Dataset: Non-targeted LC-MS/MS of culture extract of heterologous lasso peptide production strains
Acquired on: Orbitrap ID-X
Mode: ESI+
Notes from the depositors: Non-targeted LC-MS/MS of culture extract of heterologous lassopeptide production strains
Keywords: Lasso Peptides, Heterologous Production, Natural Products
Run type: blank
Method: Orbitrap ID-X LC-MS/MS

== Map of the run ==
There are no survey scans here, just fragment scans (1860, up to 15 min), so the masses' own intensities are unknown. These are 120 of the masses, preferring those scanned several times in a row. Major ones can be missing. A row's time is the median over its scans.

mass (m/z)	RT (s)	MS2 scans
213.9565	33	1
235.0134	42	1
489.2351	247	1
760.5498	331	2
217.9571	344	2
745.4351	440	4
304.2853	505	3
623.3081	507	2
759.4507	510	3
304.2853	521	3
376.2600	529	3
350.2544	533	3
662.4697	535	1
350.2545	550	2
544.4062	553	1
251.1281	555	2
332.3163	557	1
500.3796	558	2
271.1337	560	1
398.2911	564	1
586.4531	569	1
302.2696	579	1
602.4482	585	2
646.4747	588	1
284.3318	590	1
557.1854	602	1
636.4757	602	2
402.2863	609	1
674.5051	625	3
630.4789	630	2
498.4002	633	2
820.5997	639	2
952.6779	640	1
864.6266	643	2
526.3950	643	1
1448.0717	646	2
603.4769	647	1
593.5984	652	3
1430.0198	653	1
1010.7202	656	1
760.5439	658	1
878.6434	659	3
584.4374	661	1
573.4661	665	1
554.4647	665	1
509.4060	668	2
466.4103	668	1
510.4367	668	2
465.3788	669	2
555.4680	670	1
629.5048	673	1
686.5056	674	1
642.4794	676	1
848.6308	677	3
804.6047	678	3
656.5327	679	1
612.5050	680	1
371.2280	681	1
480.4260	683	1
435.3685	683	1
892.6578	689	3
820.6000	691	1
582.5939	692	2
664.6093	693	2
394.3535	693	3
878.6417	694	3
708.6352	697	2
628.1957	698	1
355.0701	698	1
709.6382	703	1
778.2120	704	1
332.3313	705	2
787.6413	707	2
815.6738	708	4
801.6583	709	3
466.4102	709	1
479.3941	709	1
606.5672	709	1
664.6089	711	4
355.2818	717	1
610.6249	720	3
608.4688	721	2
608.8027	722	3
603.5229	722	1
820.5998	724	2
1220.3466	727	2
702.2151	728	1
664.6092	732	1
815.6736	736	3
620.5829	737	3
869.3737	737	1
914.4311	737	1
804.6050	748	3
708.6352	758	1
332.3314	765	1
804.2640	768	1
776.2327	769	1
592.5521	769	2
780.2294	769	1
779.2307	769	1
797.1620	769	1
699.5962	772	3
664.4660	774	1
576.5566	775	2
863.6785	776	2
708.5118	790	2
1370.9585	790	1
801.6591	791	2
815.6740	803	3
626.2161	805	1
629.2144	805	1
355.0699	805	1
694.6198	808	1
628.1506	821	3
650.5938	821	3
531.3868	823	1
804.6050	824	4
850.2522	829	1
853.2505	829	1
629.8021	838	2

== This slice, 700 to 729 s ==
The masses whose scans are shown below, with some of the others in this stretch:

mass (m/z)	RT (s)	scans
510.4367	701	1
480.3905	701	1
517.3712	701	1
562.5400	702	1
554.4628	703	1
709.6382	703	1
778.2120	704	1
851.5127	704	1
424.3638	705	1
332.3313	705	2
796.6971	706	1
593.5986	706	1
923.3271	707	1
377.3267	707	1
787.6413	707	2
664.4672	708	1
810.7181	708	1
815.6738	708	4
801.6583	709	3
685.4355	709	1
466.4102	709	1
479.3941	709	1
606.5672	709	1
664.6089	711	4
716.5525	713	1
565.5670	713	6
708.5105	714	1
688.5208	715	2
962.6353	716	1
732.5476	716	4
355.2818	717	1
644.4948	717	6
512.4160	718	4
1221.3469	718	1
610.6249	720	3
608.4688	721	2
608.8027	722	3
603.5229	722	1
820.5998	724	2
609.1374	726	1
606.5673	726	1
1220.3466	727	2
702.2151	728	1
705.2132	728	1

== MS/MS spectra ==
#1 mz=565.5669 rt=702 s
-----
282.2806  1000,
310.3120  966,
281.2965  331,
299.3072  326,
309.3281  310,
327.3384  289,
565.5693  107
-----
Composition C36H73N2O2+; not identified further. A better scan would help confirm this.

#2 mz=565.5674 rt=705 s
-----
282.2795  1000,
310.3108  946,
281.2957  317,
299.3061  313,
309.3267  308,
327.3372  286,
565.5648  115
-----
Fragments: 310.3108 C20H40NO+, 282.2795 C18H36NO+. [M+H]+ of C36H72N2O2; probably N-[2-(hexadecanoylamino)ethyl]octadecanamide, CCCCCCCCCCCCCCCCCC(=O)NCCNC(=O)CCCCCCCCCCCCCCC or a near isomer. Likely class: Fatty Acyls.

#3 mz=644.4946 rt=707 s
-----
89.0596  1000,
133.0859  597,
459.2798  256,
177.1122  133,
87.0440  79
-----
Peaks explained: 459.2798 C20H43O11+, 89.0596 C4H9O2+, 87.0440 C4H7O2+. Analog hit: Polidocanol | CCCCCCCCCCCCOCCOCCOCCOCCOCCOCCOCCOCCOCCO | [M+NH4]+ | delta +44.0262 | +C2H4O. 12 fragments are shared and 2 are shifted. Formula C32H66O11, [M+NH4]+. The scaffold is a hypothesis.

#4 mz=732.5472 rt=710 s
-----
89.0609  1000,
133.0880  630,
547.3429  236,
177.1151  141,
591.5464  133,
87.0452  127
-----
Ion formula probably C36H78NO13+. A better scan would help confirm this.

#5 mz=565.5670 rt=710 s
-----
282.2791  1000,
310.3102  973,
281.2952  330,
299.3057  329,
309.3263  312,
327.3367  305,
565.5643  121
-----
Assigned ions: 327.3367 C20H43N2O+, 310.3102 C20H40NO+, 309.3263 C20H41N2+, 299.3057 C18H39N2O+, 282.2791 C18H36NO+, 281.2952 C18H37N2+. [M+H]+ of C36H72N2O2; probably N-[2-(hexadecanoylamino)ethyl]octadecanamide, CCCCCCCCCCCCCCCCCC(=O)NCCNC(=O)CCCCCCCCCCCCCCC or a near isomer. Likely class: Fatty Acyls.

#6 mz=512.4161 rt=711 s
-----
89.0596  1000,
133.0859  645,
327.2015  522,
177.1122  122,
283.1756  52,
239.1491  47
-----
Assigned ions: 327.2015 C14H31O8+, 283.1756 C12H27O7+, 89.0596 C4H9O2+. Ion C26H58NO8+, likely [M+NH4]+ of C26H54O8; structure open. Likely class: Organooxygen compounds.

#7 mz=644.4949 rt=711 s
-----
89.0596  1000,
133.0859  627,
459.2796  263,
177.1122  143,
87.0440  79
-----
Peaks explained: 459.2796 C20H43O11+, 89.0596 C4H9O2+. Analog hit: Polidocanol | CCCCCCCCCCCCOCCOCCOCCOCCOCCOCCOCCOCCOCCO | [M+NH4]+ | delta +44.0262 | +C2H4O. 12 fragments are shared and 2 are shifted. Ion C32H70NO11+, neutral C32H66O11. The link is tentative.

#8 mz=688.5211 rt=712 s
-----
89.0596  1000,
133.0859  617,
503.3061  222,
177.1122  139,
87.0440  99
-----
Fragments: 503.3061 C22H47O12+, 89.0596 C4H9O2+, 87.0440 C4H7O2+. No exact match. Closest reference: Polidocanol, CCCCCCCCCCCCOCCOCCOCCOCCOCCOCCOCCOCCOCCO ([M+NH4]+ 600.4681), shifted by +88.0524 (+C4H8O2). 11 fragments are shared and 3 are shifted. Formula C34H70O12, [M+NH4]+. The formula is firmer than the structure.

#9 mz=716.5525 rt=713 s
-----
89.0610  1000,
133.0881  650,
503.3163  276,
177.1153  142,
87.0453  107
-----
Ion formula probably C36H78NO12+. A better scan would help confirm this.

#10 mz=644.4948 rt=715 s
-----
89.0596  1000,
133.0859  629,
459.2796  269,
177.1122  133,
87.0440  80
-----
Peaks explained: 459.2796 C20H43O11+, 89.0596 C4H9O2+. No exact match. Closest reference: Polidocanol, CCCCCCCCCCCCOCCOCCOCCOCCOCCOCCOCCOCCOCCO ([M+NH4]+ 600.4681), shifted by +44.0262 (+C2H4O). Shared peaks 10, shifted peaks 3. So [M+NH4]+ of C32H66O11. The formula is firmer than the structure.

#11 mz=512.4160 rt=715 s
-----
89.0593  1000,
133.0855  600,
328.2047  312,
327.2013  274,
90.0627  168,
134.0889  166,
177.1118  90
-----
Peaks explained: 327.2013 C14H31O8+, 89.0593 C4H9O2+. Ion C26H58NO8+, likely [M+NH4]+ of C26H54O8; structure open. Likely class: Organooxygen compounds.

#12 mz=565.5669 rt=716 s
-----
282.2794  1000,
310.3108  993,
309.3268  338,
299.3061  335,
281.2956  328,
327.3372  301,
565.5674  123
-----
Fragments: 310.3108 C20H40NO+, 309.3268 C20H41N2+, 282.2794 C18H36NO+. [M+H]+ of C36H72N2O2; probably N-[2-(hexadecanoylamino)ethyl]octadecanamide, CCCCCCCCCCCCCCCCCC(=O)NCCNC(=O)CCCCCCCCCCCCCCC or a near isomer. Likely class: Fatty Acyls.

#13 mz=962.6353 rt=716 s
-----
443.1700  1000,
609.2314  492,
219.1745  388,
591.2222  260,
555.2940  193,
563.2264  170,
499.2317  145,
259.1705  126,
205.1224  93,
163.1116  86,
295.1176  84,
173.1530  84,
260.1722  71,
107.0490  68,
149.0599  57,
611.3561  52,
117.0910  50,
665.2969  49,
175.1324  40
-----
Peaks explained: 609.2314 C33H37O11+, 555.2940 C32H43O8+, 443.1700 C24H27O8+, 219.1745 C15H23O+. Tentatively CC(C)(C)c1cc(CCC(=O)OCC(COC=O)(COC(=O)CCc2cc(C(C)(C)C)c(O)c(C(C)(C)C)c2)COC(=O)CCc2cc(C(C)(C)C)c(O)c(C(C)(C)C)c2)cc(C(C)(C)C)c1O (C57H84O11, [M+NH4]+).
Possible structures for C57H84O11 [M+NH4]+ (probability):
CC(C)(C)c1cc(CCC(=O)OCC(COC=O)(COC(=O)CCc2cc(C(C)(C)C)c(O)c(C(C)(C)C)c2)COC(=O)CCc2cc(C(C)(C)C)c(O)c(C(C)(C)C)c2)cc(C(C)(C)C)c1O, p=59%
not listed, p=41%

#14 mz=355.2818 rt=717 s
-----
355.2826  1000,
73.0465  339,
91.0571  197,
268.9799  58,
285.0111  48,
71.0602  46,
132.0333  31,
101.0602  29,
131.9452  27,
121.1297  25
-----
Likely siloxane background ion.

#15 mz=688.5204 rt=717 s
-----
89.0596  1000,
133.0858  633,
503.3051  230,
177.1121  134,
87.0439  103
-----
Peaks explained: 503.3051 C22H47O12+, 89.0596 C4H9O2+, 87.0439 C4H7O2+. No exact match. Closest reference: Polidocanol, CCCCCCCCCCCCOCCOCCOCCOCCOCCOCCOCCOCCOCCO ([M+NH4]+ 600.4681), shifted by +88.0524 (+C4H8O2). 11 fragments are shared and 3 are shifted. Formula C34H70O12, [M+NH4]+. Treat the relationship as a lead only.

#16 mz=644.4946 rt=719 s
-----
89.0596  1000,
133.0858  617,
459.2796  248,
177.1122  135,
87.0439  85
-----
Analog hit: Polidocanol | CCCCCCCCCCCCOCCOCCOCCOCCOCCOCCOCCOCCOCCO | [M+NH4]+ | delta +44.0262 | +C2H4O. 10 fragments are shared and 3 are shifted. Likely C32H66O11, observed as [M+NH4]+. The link is tentative.

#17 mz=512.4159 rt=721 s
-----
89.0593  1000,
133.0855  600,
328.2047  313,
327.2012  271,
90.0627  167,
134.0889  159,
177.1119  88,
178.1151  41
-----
Assigned ions: 327.2012 C14H31O8+, 89.0593 C4H9O2+. Ion C26H58NO8+, likely [M+NH4]+ of C26H54O8; structure open. Likely class: Organooxygen compounds.

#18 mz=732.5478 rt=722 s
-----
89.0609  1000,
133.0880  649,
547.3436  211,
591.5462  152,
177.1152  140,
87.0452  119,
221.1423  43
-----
Ion formula probably C36H78NO13+. A better scan would help confirm this.

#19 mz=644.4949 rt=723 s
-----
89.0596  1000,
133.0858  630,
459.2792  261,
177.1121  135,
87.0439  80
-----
Assigned ions: 459.2792 C20H43O11+, 89.0596 C4H9O2+, 87.0439 C4H7O2+. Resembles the [M+NH4]+ spectrum of Polidocanol (CCCCCCCCCCCCOCCOCCOCCOCCOCCOCCOCCOCCOCCO, m/z 600.4681); the precursor differs by +C2H4O. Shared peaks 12, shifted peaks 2. That gives C32H66O11 ([M+NH4]+). The link is tentative.

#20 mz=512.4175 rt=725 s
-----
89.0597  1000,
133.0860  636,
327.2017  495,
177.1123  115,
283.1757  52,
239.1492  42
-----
Fragments: 327.2017 C14H31O8+, 89.0597 C4H9O2+. Ion C26H58NO8+, likely [M+NH4]+ of C26H54O8; structure open. Likely class: Organooxygen compounds.

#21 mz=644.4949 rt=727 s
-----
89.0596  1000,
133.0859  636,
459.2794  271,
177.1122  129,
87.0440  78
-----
Peaks explained: 459.2794 C20H43O11+, 89.0596 C4H9O2+. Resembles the [M+NH4]+ spectrum of Polidocanol (CCCCCCCCCCCCOCCOCCOCCOCCOCCOCCOCCOCCOCCO, m/z 600.4681); the precursor differs by +C2H4O. (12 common, 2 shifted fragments) Likely C32H66O11, observed as [M+NH4]+. The scaffold is a hypothesis.

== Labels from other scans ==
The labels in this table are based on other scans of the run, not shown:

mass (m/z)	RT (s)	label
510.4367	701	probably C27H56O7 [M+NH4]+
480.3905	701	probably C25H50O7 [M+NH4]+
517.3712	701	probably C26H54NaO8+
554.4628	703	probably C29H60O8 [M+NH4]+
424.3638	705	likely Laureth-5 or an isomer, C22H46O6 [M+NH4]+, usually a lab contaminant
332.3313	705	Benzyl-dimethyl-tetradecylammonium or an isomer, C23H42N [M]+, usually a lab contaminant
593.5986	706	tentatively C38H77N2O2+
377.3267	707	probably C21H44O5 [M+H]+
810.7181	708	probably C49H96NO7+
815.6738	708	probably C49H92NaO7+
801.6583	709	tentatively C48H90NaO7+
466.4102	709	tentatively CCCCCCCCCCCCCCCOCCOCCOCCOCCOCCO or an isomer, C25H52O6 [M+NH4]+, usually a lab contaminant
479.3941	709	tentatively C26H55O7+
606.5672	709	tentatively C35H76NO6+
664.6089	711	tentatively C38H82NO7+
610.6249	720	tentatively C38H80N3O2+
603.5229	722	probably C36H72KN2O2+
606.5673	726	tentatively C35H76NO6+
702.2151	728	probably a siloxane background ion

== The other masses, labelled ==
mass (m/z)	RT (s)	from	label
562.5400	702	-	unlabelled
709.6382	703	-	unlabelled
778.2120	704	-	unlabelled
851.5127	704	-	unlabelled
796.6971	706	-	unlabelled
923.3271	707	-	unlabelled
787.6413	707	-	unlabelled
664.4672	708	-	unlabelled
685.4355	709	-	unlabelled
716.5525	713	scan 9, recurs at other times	tentatively C36H78NO12+ (perhaps background, or a peak's tail)
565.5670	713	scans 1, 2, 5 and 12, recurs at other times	likely N-[2-(hexadecanoylamino)ethyl]octadecanamide or an isomer, C36H72N2O2 [M+H]+, usually a lab contaminant (perhaps background, or a peak's tail)
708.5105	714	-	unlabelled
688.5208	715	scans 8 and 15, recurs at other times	probably C34H70O12 [M+NH4]+ (perhaps background, or a peak's tail)
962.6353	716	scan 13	tentatively CC(C)(C)c1cc(CCC(=O)OCC(COC=O)(COC(=O)CCc2cc(C(C)(C)C)c(O)c(C(C)(C)C)c2)COC(=O)CCc2cc(C(C)(C)C)c(O)c(C(C)(C)C)c2)cc(C(C)(C)C)c1O, C57H84O11 [M+NH4]+, usually a lab contaminant
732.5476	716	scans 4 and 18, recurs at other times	tentatively C36H78NO13+ (perhaps background, or a peak's tail)
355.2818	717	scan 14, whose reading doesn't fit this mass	unlabelled
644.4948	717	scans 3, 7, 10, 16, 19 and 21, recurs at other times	probably C32H66O11 [M+NH4]+ (perhaps background, or a peak's tail)
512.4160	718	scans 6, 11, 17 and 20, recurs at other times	probably C26H54O8 [M+NH4]+ (perhaps background, or a peak's tail)
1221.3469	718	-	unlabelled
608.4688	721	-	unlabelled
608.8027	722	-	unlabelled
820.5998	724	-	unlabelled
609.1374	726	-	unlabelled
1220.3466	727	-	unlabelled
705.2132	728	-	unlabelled